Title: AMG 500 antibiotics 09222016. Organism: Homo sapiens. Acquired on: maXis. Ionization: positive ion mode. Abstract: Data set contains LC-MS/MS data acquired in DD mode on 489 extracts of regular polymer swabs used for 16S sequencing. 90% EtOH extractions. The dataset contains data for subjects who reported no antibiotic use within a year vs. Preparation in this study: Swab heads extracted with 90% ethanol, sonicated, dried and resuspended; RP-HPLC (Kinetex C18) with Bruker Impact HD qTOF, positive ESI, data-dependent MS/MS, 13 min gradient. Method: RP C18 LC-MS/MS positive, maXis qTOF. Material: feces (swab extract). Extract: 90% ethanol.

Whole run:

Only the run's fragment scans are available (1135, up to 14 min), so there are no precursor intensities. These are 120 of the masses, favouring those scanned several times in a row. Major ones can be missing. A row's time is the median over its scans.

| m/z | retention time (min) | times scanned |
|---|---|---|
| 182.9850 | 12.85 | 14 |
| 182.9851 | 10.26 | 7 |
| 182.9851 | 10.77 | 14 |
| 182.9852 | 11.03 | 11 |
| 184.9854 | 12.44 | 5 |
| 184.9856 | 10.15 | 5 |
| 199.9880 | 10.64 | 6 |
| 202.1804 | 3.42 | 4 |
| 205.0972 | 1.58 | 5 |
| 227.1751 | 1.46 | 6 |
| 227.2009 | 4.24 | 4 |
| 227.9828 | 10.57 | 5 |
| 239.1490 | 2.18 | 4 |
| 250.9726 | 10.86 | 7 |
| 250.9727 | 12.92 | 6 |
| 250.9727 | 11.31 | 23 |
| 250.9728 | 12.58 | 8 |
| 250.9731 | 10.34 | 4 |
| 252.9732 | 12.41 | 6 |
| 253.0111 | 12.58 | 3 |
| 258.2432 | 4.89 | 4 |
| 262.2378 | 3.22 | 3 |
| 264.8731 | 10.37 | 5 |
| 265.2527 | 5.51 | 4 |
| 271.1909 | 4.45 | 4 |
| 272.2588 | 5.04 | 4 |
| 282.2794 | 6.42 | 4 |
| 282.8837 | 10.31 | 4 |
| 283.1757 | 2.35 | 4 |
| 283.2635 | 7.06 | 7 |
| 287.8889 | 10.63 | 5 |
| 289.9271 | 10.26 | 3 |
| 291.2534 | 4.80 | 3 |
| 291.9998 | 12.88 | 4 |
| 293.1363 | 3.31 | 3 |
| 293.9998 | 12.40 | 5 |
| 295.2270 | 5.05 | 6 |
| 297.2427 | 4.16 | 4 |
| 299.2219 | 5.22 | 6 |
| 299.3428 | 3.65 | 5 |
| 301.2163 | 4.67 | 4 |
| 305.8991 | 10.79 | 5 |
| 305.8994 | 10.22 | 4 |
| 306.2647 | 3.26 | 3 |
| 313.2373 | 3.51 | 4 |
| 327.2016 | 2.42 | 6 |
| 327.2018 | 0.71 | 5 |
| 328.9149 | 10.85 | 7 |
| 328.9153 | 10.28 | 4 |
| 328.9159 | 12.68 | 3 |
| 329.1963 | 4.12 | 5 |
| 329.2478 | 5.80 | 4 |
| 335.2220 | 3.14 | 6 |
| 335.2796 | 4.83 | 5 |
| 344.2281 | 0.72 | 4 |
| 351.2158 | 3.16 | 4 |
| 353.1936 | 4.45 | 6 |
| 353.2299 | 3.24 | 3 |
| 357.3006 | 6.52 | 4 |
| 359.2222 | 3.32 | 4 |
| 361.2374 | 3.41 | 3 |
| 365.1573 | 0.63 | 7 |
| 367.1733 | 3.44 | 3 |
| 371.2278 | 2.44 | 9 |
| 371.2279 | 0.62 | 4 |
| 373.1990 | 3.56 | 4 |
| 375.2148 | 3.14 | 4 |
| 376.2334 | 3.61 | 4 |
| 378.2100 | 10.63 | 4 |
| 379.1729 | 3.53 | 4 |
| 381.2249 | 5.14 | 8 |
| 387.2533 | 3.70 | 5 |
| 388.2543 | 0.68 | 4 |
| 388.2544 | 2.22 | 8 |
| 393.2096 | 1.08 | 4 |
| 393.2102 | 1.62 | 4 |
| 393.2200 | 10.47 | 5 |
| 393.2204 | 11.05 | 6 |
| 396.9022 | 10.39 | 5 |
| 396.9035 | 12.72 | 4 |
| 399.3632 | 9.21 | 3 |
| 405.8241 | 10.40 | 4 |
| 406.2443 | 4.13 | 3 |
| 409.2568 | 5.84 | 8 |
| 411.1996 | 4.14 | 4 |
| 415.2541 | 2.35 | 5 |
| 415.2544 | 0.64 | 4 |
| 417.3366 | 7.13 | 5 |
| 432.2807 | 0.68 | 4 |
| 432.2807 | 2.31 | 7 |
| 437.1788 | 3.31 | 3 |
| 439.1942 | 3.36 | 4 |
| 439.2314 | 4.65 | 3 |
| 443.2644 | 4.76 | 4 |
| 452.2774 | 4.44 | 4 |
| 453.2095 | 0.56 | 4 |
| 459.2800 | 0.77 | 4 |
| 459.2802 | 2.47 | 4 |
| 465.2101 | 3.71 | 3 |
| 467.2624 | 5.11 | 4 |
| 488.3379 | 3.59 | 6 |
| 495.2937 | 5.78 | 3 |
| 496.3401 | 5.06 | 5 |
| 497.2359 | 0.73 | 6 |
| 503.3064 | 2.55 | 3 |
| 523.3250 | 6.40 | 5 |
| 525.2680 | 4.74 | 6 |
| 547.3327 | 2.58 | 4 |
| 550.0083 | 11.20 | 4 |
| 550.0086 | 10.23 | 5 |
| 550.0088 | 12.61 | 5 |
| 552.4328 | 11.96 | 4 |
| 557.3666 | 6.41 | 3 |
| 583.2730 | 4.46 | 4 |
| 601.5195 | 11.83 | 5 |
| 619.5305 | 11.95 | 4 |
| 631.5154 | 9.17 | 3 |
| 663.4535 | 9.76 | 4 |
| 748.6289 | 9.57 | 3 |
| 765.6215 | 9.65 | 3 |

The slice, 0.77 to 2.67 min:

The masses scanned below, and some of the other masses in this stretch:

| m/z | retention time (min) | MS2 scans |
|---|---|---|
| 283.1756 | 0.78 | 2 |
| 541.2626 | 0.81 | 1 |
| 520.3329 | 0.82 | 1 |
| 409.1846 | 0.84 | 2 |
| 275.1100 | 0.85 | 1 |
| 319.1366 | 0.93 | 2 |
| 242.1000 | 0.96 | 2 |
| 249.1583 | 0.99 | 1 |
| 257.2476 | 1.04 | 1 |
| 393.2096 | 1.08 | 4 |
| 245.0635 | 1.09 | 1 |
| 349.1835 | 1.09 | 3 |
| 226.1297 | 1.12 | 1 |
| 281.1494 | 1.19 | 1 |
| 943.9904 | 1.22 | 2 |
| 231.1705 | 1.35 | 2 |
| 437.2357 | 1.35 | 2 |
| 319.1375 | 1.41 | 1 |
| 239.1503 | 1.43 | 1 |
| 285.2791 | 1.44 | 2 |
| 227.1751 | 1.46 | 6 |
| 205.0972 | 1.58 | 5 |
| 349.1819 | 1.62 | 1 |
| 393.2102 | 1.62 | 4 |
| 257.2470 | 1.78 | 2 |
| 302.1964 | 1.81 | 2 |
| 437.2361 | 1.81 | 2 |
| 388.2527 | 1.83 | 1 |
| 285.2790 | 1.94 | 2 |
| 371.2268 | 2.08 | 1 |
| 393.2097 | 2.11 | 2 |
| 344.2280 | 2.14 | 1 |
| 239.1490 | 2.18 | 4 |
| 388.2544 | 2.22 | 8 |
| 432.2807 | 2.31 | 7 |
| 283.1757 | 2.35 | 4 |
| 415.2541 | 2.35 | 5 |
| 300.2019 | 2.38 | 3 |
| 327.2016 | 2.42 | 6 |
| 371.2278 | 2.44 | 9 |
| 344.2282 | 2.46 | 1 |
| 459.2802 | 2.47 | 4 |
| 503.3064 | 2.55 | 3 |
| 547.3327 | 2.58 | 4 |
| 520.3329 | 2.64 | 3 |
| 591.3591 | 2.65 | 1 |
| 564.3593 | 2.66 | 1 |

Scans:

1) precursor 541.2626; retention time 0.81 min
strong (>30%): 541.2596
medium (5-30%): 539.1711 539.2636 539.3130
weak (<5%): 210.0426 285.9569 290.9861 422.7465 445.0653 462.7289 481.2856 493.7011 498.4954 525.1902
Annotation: The ion is C22H46KO12+. Another ion of the same compound would help confirm this.

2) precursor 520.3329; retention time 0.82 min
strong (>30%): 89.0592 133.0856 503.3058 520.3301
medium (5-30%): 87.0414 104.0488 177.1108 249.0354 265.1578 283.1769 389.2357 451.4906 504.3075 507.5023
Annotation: Likely undecaethylene glycol, OCCOCCOCCOCCOCCOCCOCCOCCOCCOCCOCCO (C22H46O12, [M+NH4]+). Confidence 0.85. Class: Organooxygen compounds.
Possible structures for C22H46O12 [M+NH4]+ (probability):
  undecaethylene glycol, OCCOCCOCCOCCOCCOCCOCCOCCOCCOCCOCCO: 85%
  something else: 15%
Peak formulas, by exact mass:
  520.3301 C22H50NO12+ precursor
  503.3058 C22H47O12+ loss of NH3
  265.1578 C19H21O+
  177.1108 C8H17O4+ from *CCOCCOCCOCCO
  133.0856 C6H13O3+ from *CCOCCOCCO
  89.0592 C4H9O2+ from *CCOCCO

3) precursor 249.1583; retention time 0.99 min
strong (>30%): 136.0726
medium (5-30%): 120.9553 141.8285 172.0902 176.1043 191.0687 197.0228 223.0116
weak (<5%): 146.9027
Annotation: Best ion formula, uncertain: C12H22N2NaO2+. Another ion of the same compound would help confirm this. Confidence 0.67.
Peak formulas, by exact mass:
  176.1043 C9H15NNaO+ loss of C3H7NO
  136.0726 C6H11NNaO+

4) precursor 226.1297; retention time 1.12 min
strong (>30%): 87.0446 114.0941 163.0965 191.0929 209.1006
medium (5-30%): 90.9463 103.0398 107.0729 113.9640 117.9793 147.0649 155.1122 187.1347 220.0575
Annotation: Neutral losses: H2O + NH3 to 191.0929. Low-mass fragments fit 163.0965 C7H15O4+.

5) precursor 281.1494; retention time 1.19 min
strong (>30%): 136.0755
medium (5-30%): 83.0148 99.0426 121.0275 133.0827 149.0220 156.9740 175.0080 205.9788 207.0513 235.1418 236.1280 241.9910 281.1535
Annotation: Likely formula C14H20N2O4 ([M+H]+, ion C14H21N2O4+). Confidence 0.78. Class: Carboxylic acids and derivatives.
Possible structures for C14H20N2O4 [M+H]+ (probability):
  Tyrosyl-Valine, CC(C)C(NC(=O)C(N)Cc1ccc(O)cc1)C(=O)O: 11%
  something else: 89%
Peak formulas, by exact mass:
  236.1280 C13H18NO3+ loss of CH3NO
  207.0513 C10H9NO4+•
  149.0220 C8H5O3+
  136.0755 C8H10NO+
  121.0275 C7H5O2+

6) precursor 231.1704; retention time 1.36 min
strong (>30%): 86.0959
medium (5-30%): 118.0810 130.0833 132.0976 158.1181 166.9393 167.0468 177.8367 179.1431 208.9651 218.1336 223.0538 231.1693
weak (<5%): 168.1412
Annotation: Likely formula C11H22N2O3 ([M+H]+, ion C11H23N2O3+). Confidence 0.97. Class: Carboxylic acids and derivatives.
Peak formulas, by exact mass:
  231.1693 C11H23N2O3+ precursor
  86.0959 C5H12N+

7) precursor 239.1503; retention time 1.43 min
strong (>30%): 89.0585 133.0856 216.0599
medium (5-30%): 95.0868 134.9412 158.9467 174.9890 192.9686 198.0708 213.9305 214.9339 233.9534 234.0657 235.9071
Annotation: Low-mass fragments fit 133.0856 C6H13O3+.

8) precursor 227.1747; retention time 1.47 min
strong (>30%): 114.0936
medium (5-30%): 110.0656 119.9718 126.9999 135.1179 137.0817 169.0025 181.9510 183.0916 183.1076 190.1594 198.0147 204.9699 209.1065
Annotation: Best ion formula, uncertain: C12H23N2O2+. This scan alone may not settle the call. Much of the strong signal is not assigned to this ion.

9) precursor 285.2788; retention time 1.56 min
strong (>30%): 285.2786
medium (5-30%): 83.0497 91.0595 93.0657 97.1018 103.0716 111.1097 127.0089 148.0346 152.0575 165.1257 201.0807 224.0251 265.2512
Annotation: Best ion formula, uncertain: C18H37O2+. Much of the strong signal is not assigned to this ion.

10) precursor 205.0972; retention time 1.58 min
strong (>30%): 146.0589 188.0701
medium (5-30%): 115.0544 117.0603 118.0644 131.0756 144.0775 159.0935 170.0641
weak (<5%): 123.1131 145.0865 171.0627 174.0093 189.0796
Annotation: [M+H]+ of Tryptophan (C11H12N2O2); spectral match. NC(Cc1c[nH]c2ccccc12)C(=O)O Could also be O=C(O)CNCc1c[nH]c2ccccc12. Compound class: Indoles and derivatives.
Peak formulas, by exact mass:
  188.0701 C11H10NO2+ loss of NH3
  146.0589 C9H8NO+ loss of C2H5NO
  118.0644 C8H8N+ loss of C3H5NO2
  115.0544 C9H7+ loss of C2H6N2O2

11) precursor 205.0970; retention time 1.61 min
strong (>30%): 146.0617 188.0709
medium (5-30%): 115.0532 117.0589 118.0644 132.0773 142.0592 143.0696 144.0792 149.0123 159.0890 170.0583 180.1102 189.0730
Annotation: The ion is C11H13N2O2+. This scan alone may not settle the call.

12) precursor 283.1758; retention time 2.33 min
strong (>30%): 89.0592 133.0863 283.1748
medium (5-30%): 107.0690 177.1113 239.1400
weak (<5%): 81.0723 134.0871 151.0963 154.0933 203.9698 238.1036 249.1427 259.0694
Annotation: The ion is C12H27O7+. Confidence 0.99. Class: Organooxygen compounds. May be an in-source fragment.
Peak formulas, by exact mass:
  283.1748 C12H27O7+ precursor
  177.1113 C8H17O4+
  151.0963 C6H15O4+
  133.0863 C6H13O3+
  107.0690 C4H11O3+
  89.0592 C4H9O2+

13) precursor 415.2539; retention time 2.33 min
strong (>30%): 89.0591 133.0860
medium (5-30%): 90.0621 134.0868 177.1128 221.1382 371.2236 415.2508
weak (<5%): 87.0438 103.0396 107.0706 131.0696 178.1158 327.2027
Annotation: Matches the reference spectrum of Nonaethylene glycol. Formula C18H38O10, ion [M+H]+, structure OCCOCCOCCOCCOCCOCCOCCOCCOCCO. (Organic oxygen compounds / Organooxygen compounds).
Peak formulas, by exact mass:
  415.2508 C18H39O10+ precursor
  221.1382 C10H21O5+ from *CCOCCOCCOCCOCCO
  133.0860 C6H13O3+ from *CCOCCOCCO
  131.0696 C6H11O3+
  107.0706 C4H11O3+ from *OCCOCCO
  89.0591 C4H9O2+ from *CCOCCO
  87.0438 C4H7O2+

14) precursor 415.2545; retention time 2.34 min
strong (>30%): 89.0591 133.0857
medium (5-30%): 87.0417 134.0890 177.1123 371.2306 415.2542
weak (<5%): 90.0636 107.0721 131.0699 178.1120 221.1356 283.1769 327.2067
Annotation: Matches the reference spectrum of Nonaethylene glycol. Formula C18H38O10, ion [M+H]+, structure OCCOCCOCCOCCOCCOCCOCCOCCOCCO. Compound class: Organic oxygen compounds > Organooxygen compounds.
Peak formulas, by exact mass:
  415.2542 C18H39O10+ precursor
  177.1123 C8H17O4+ from *CCOCCOCCOCCO
  133.0857 C6H13O3+ from *CCOCCOCCO
  131.0699 C6H11O3+
  89.0591 C4H9O2+ from *CCOCCO

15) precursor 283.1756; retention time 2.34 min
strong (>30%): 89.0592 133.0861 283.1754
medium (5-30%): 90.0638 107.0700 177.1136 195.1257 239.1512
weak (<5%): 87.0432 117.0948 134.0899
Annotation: Level 2: Hexaethylene glycol | C12H26O7 | [M+H]+ | OCCOCCOCCOCCOCCOCCO. (Organic oxygen compounds / Organooxygen compounds).
Peak formulas, by exact mass:
  283.1754 C12H27O7+ precursor
  133.0861 C6H13O3+ from *CCOCCOCCO
  89.0592 C4H9O2+ from *CCOCCO
  87.0432 C4H7O2+

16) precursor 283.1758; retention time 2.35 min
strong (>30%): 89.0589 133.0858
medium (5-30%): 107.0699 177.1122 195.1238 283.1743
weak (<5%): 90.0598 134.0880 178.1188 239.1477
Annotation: Neutral formula C12H26O7 ([M+H]+); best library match Hexaethylene glycol, SMILES OCCOCCOCCOCCOCCOCCO. (Organic oxygen compounds > Organooxygen compounds).
Peak formulas, by exact mass:
  283.1743 C12H27O7+ precursor
  239.1477 C10H23O6+ loss of C2H4O
  177.1122 C8H17O4+ from *CCOCCOCCOCCO
  133.0858 C6H13O3+ from *CCOCCOCCO
  89.0589 C4H9O2+ from *CCOCCO

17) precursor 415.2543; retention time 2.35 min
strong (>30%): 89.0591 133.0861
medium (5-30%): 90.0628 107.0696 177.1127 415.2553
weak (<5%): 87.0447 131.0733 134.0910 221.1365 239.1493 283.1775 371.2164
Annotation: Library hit: Nonaethylene glycol; C18H38O10; [M+H]+; OCCOCCOCCOCCOCCOCCOCCOCCOCCO. Compound class: Organic oxygen compounds > Organooxygen compounds.
Peak formulas, by exact mass:
  415.2553 C18H39O10+ precursor
  133.0861 C6H13O3+ from *CCOCCOCCO
  107.0696 C4H11O3+ from *OCCOCCO
  89.0591 C4H9O2+ from *CCOCCO
  87.0447 C4H7O2+

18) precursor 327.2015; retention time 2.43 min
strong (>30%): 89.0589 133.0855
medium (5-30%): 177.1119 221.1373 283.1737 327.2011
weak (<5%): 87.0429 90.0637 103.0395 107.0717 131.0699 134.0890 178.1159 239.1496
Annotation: [M+H]+ of C14H30O8: heptaethylene glycol, OCCOCCOCCOCCOCCOCCOCCO, or an isomer much like it. Confidence 0.98. Class: Organooxygen compounds.
Possible structures for C14H30O8 [M+H]+ (probability):
  heptaethylene glycol, OCCOCCOCCOCCOCCOCCOCCO: 48%
  something else: 52%
Peak formulas, by exact mass:
  327.2011 C14H31O8+ precursor
  283.1737 C12H27O7+ loss of C2H4O
  221.1373 C10H21O5+
  177.1119 C8H17O4+
  133.0855 C6H13O3+
  89.0589 C4H9O2+

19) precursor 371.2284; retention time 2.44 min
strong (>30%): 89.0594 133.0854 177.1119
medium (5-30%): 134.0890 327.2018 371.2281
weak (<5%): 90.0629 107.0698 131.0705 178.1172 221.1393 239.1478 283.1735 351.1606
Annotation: Octaethylene glycol, OCCOCCOCCOCCOCCOCCOCCOCCO; C16H34O9, [M+H]+. No standard was run. Confidence 0.91. Class: Organooxygen compounds.
Possible structures for C16H34O9 [M+H]+ (probability):
  Octaethylene glycol, OCCOCCOCCOCCOCCOCCOCCOCCO: 91%
  something else: 9%
Peak formulas, by exact mass:
  371.2281 C16H35O9+ precursor
  283.1735 C12H27O7+ from *OCCOCCOCCOCCOCCOCCO
  177.1119 C8H17O4+ from *CCOCCOCCOCCO
  133.0854 C6H13O3+ from *CCOCCOCCO
  89.0594 C4H9O2+ from *CCOCCO

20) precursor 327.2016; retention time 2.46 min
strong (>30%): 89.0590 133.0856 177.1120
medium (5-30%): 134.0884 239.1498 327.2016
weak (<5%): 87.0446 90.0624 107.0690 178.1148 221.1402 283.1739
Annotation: The ion is C14H31O8+. Confidence 1.00. Class: Organooxygen compounds.
Peak formulas, by exact mass:
  327.2016 C14H31O8+ precursor
  283.1739 C12H27O7+ loss of C2H4O
  177.1120 C8H17O4+
  133.0856 C6H13O3+
  89.0590 C4H9O2+

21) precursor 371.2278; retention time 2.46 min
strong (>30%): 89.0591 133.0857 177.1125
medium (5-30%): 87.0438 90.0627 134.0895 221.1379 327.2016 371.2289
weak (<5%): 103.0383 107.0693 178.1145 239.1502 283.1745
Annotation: Octaethylene glycol, OCCOCCOCCOCCOCCOCCOCCOCCO; C16H34O9, [M+H]+. No standard was run. Confidence 0.91. Class: Organooxygen compounds.
Possible structures for C16H34O9 [M+H]+ (probability):
  Octaethylene glycol, OCCOCCOCCOCCOCCOCCOCCOCCO: 91%
  something else: 9%
Peak formulas, by exact mass:
  371.2289 C16H35O9+ precursor
  283.1745 C12H27O7+ from *OCCOCCOCCOCCOCCOCCO
  221.1379 C10H21O5+ from *CCOCCOCCOCCOCCO
  177.1125 C8H17O4+ from *CCOCCOCCOCCO
  133.0857 C6H13O3+ from *CCOCCOCCO
  89.0591 C4H9O2+ from *CCOCCO
  87.0438 C4H7O2+

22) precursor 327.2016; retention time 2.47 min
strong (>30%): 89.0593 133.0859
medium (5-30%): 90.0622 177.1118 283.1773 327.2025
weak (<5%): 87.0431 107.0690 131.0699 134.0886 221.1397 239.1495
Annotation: The ion is C14H31O8+. Confidence 1.00. Class: Organooxygen compounds. May be an in-source fragment.
Peak formulas, by exact mass:
  327.2025 C14H31O8+ precursor
  177.1118 C8H17O4+
  133.0859 C6H13O3+
  89.0593 C4H9O2+

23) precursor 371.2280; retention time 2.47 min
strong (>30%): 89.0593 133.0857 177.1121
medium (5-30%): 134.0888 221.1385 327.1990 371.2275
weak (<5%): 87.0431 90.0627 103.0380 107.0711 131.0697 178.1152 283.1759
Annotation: Octaethylene glycol, OCCOCCOCCOCCOCCOCCOCCOCCO; C16H34O9, [M+H]+. No standard was run. Confidence 0.91. Class: Organooxygen compounds.
Possible structures for C16H34O9 [M+H]+ (probability):
  Octaethylene glycol, OCCOCCOCCOCCOCCOCCOCCOCCO: 91%
  something else: 9%
Peak formulas, by exact mass:
  371.2275 C16H35O9+ precursor
  221.1385 C10H21O5+ from *CCOCCOCCOCCOCCO
  177.1121 C8H17O4+ from *CCOCCOCCOCCO
  133.0857 C6H13O3+ from *CCOCCOCCO
  103.0380 C4H7O3+
  89.0593 C4H9O2+ from *CCOCCO

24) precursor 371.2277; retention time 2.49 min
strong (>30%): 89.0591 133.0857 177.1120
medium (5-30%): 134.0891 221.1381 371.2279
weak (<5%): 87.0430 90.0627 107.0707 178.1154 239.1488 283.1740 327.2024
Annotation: Octaethylene glycol, OCCOCCOCCOCCOCCOCCOCCOCCO; C16H34O9, [M+H]+. No standard was run. Confidence 0.92. Class: Organooxygen compounds.
Possible structures for C16H34O9 [M+H]+ (probability):
  Octaethylene glycol, OCCOCCOCCOCCOCCOCCOCCOCCO: 92%
  something else: 8%
Peak formulas, by exact mass:
  371.2279 C16H35O9+ precursor
  221.1381 C10H21O5+ from *CCOCCOCCOCCOCCO
  177.1120 C8H17O4+ from *CCOCCOCCOCCO
  133.0857 C6H13O3+ from *CCOCCOCCO
  89.0591 C4H9O2+ from *CCOCCO
  87.0430 C4H7O2+

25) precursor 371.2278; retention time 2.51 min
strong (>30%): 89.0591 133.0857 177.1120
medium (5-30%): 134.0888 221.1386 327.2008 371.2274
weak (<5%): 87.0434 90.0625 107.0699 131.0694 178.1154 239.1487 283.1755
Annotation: Octaethylene glycol, OCCOCCOCCOCCOCCOCCOCCOCCO; C16H34O9, [M+H]+. No standard was run. Confidence 0.92. Class: Organooxygen compounds.
Possible structures for C16H34O9 [M+H]+ (probability):
  Octaethylene glycol, OCCOCCOCCOCCOCCOCCOCCOCCO: 92%
  something else: 8%
Peak formulas, by exact mass:
  371.2274 C16H35O9+ precursor
  327.2008 C14H31O8+ loss of C2H4O
  221.1386 C10H21O5+ from *CCOCCOCCOCCOCCO
  177.1120 C8H17O4+ from *CCOCCOCCOCCO
  133.0857 C6H13O3+ from *CCOCCOCCO
  107.0699 C4H11O3+ from *OCCOCCO
  89.0591 C4H9O2+ from *CCOCCO

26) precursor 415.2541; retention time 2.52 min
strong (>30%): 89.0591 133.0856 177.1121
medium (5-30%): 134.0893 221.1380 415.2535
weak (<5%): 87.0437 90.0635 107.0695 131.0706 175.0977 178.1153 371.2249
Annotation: Nonaethylene glycol, C18H38O10, [M+H]+, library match (level 2). SMILES C(COCCOCCOCCO)OCCOCCOCCOCCOCCO. Class: Organic oxygen compounds / Organooxygen compounds.
Peak formulas, by exact mass:
  415.2535 C18H39O10+ precursor
  221.1380 C10H21O5+ from *CCOCCOCCOCCOCCO
  177.1121 C8H17O4+ from *CCOCCOCCOCCO
  133.0856 C6H13O3+ from *CCOCCOCCO
  131.0706 C6H11O3+
  107.0695 C4H11O3+ from *OCCOCCO
  89.0591 C4H9O2+ from *CCOCCO
  87.0437 C4H7O2+

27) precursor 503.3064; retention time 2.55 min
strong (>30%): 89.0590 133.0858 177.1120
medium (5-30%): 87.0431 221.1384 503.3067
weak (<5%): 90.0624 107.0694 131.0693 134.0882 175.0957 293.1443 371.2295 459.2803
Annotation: Neutral formula C22H46O12 ([M+H]+); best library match undecaethylene glycol, SMILES OCCOCCOCCOCCOCCOCCOCCOCCOCCOCCOCCO. Class: Organic oxygen compounds / Organooxygen compounds.
Peak formulas, by exact mass:
  503.3067 C22H47O12+ precursor
  221.1384 C10H21O5+ from *CCOCCOCCOCCOCCO
  177.1120 C8H17O4+ from *CCOCCOCCOCCO
  175.0957 C8H15O4+
  133.0858 C6H13O3+ from *CCOCCOCCO
  131.0693 C6H11O3+
  107.0694 C4H11O3+ from *OCCOCCO
  89.0590 C4H9O2+ from *CCOCCO
  87.0431 C4H7O2+

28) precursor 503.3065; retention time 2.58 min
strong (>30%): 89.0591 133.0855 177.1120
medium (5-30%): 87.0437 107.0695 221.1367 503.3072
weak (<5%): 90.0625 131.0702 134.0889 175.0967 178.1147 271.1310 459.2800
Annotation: undecaethylene glycol, C22H46O12, [M+H]+, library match (level 2). SMILES OCCOCCOCCOCCOCCOCCOCCOCCOCCOCCOCCO. Compound class: Organic oxygen compounds > Organooxygen compounds.
Peak formulas, by exact mass:
  503.3072 C22H47O12+ precursor
  221.1367 C10H21O5+ from *CCOCCOCCOCCOCCO
  177.1120 C8H17O4+ from *CCOCCOCCOCCO
  175.0967 C8H15O4+
  133.0855 C6H13O3+ from *CCOCCOCCO
  131.0702 C6H11O3+
  107.0695 C4H11O3+ from *OCCOCCO
  89.0591 C4H9O2+ from *CCOCCO
  87.0437 C4H7O2+

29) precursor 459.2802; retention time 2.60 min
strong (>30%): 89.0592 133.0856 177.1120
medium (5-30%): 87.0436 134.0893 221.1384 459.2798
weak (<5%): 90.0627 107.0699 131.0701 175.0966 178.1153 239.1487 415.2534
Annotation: Putatively decaethylene glycol (C20H42O11, [M+H]+): C(COCCO)OCCOCCOCCOCCOCCOCCOCCOCCO. Belongs to Organic oxygen compounds > Organooxygen compounds.
Peak formulas, by exact mass:
  459.2798 C20H43O11+ precursor
  415.2534 C18H39O10+ loss of C2H4O
  239.1487 C10H23O6+ from *OCCOCCOCCOCCOCCO
  221.1384 C10H21O5+ from *CCOCCOCCOCCOCCO
  177.1120 C8H17O4+ from *CCOCCOCCOCCO
  175.0966 C8H15O4+
  133.0856 C6H13O3+ from *CCOCCOCCO
  131.0701 C6H11O3+
  107.0699 C4H11O3+ from *OCCOCCO
  89.0592 C4H9O2+ from *CCOCCO
  87.0436 C4H7O2+

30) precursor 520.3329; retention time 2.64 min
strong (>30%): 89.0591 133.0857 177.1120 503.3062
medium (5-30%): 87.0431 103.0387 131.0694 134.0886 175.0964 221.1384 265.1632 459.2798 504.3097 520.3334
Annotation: Level 3: C22H46O12 | [M+NH4]+ | undecaethylene glycol or isomer | OCCOCCOCCOCCOCCOCCOCCOCCOCCOCCOCCO. (Organic oxygen compounds > Organooxygen compounds).
Peak formulas, by exact mass:
  520.3334 C22H50NO12+ precursor
  503.3062 C22H47O12+ loss of NH3
  221.1384 C10H21O5+
  177.1120 C8H17O4+
  175.0964 C8H15O4+
  133.0857 C6H13O3+
  131.0694 C6H11O3+
  89.0591 C4H9O2+
  87.0431 C4H7O2+

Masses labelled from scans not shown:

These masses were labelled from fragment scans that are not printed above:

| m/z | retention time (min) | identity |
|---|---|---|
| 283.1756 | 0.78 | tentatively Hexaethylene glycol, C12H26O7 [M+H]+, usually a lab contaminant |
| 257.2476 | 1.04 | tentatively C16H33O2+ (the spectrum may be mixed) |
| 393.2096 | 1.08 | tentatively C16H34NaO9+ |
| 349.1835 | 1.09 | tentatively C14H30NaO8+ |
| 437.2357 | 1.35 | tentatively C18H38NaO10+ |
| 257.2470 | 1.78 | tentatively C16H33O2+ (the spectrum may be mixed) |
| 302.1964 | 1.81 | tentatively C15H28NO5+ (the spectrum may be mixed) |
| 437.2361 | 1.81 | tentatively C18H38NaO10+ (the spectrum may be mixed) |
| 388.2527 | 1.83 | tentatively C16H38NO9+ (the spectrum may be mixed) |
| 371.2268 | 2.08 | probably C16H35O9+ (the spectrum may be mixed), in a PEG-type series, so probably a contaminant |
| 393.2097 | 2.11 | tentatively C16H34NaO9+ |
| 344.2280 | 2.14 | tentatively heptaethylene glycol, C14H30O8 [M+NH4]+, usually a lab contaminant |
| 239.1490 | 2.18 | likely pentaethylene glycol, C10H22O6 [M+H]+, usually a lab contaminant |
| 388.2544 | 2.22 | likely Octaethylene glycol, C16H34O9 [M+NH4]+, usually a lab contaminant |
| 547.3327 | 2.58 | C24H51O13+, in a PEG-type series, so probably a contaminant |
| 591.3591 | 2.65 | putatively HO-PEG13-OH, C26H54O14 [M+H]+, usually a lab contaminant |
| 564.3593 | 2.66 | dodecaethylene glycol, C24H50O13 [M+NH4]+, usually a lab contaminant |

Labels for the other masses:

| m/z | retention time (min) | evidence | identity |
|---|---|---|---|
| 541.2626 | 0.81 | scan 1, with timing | probably [M+K]+ of the molecule that gives 520.3329 (likely undecaethylene glycol), usually a lab contaminant |
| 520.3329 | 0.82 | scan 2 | likely undecaethylene glycol, C22H46O12 [M+NH4]+, usually a lab contaminant |
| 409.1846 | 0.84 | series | probably an ethoxylated polymer, one of a series 44.026 Da apart in neutral mass |
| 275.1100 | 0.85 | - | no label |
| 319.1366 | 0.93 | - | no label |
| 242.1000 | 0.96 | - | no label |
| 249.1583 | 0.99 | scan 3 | tentatively C12H22N2NaO2+ |
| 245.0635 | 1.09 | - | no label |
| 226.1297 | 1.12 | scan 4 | no label |
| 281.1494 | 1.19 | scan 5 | probably C14H20N2O4 [M+H]+ |
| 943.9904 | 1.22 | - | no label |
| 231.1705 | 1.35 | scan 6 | probably C11H22N2O3 [M+H]+ |
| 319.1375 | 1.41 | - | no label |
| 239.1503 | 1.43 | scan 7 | no label |
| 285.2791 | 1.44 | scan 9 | tentatively C18H37O2+ (the spectrum may be mixed) |
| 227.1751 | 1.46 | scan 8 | tentatively C12H23N2O2+ (the spectrum may be mixed) |
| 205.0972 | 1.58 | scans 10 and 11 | putatively Tryptophan or an isomer, C11H12N2O2 [M+H]+ |
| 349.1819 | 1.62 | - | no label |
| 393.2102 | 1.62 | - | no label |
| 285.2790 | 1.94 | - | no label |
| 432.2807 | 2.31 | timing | probably [M+NH4]+ of the molecule that gives 415.2541 (putatively Nonaethylene glycol), usually a lab contaminant |
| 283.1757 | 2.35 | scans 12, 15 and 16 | putatively Hexaethylene glycol, C12H26O7 [M+H]+, usually a lab contaminant |
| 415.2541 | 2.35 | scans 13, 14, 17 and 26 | putatively Nonaethylene glycol, C18H38O10 [M+H]+, usually a lab contaminant |
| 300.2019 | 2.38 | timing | probably [M+NH4]+ of the molecule that gives 283.1757 (putatively Hexaethylene glycol), usually a lab contaminant |
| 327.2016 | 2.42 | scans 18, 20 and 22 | heptaethylene glycol or an isomer, C14H30O8 [M+H]+, usually a lab contaminant |
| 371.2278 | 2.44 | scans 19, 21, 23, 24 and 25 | Octaethylene glycol, C16H34O9 [M+H]+, usually a lab contaminant |
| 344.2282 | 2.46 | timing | probably [M+NH4]+ of the molecule that gives 327.2016 (heptaethylene glycol or an isomer), usually a lab contaminant |
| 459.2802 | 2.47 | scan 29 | putatively decaethylene glycol, C20H42O11 [M+H]+, usually a lab contaminant |
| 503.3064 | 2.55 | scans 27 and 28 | putatively undecaethylene glycol, C22H46O12 [M+H]+, usually a lab contaminant |
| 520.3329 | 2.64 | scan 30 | tentatively undecaethylene glycol or an isomer, C22H46O12 [M+NH4]+, usually a lab contaminant |

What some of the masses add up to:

- At 0.82 min, 2 masses probably come from one molecule, likely undecaethylene glycol (C22H46O12), usually a lab contaminant: 520.3329 [M+NH4]+ and 541.2626 [M+K]+.
- At 2.35 min, 2 masses probably come from one molecule, putatively Hexaethylene glycol (C12H26O7), usually a lab contaminant: 283.1757 [M+H]+ and 300.2019 [M+NH4]+.
- At 2.35 min, 2 masses probably come from one molecule, putatively Nonaethylene glycol (C18H38O10), usually a lab contaminant: 415.2541 [M+H]+ and 432.2807 [M+NH4]+.
- At 2.42 min, 2 masses probably come from one molecule, heptaethylene glycol or an isomer (C14H30O8), usually a lab contaminant: 327.2016 [M+H]+ and 344.2282 [M+NH4]+.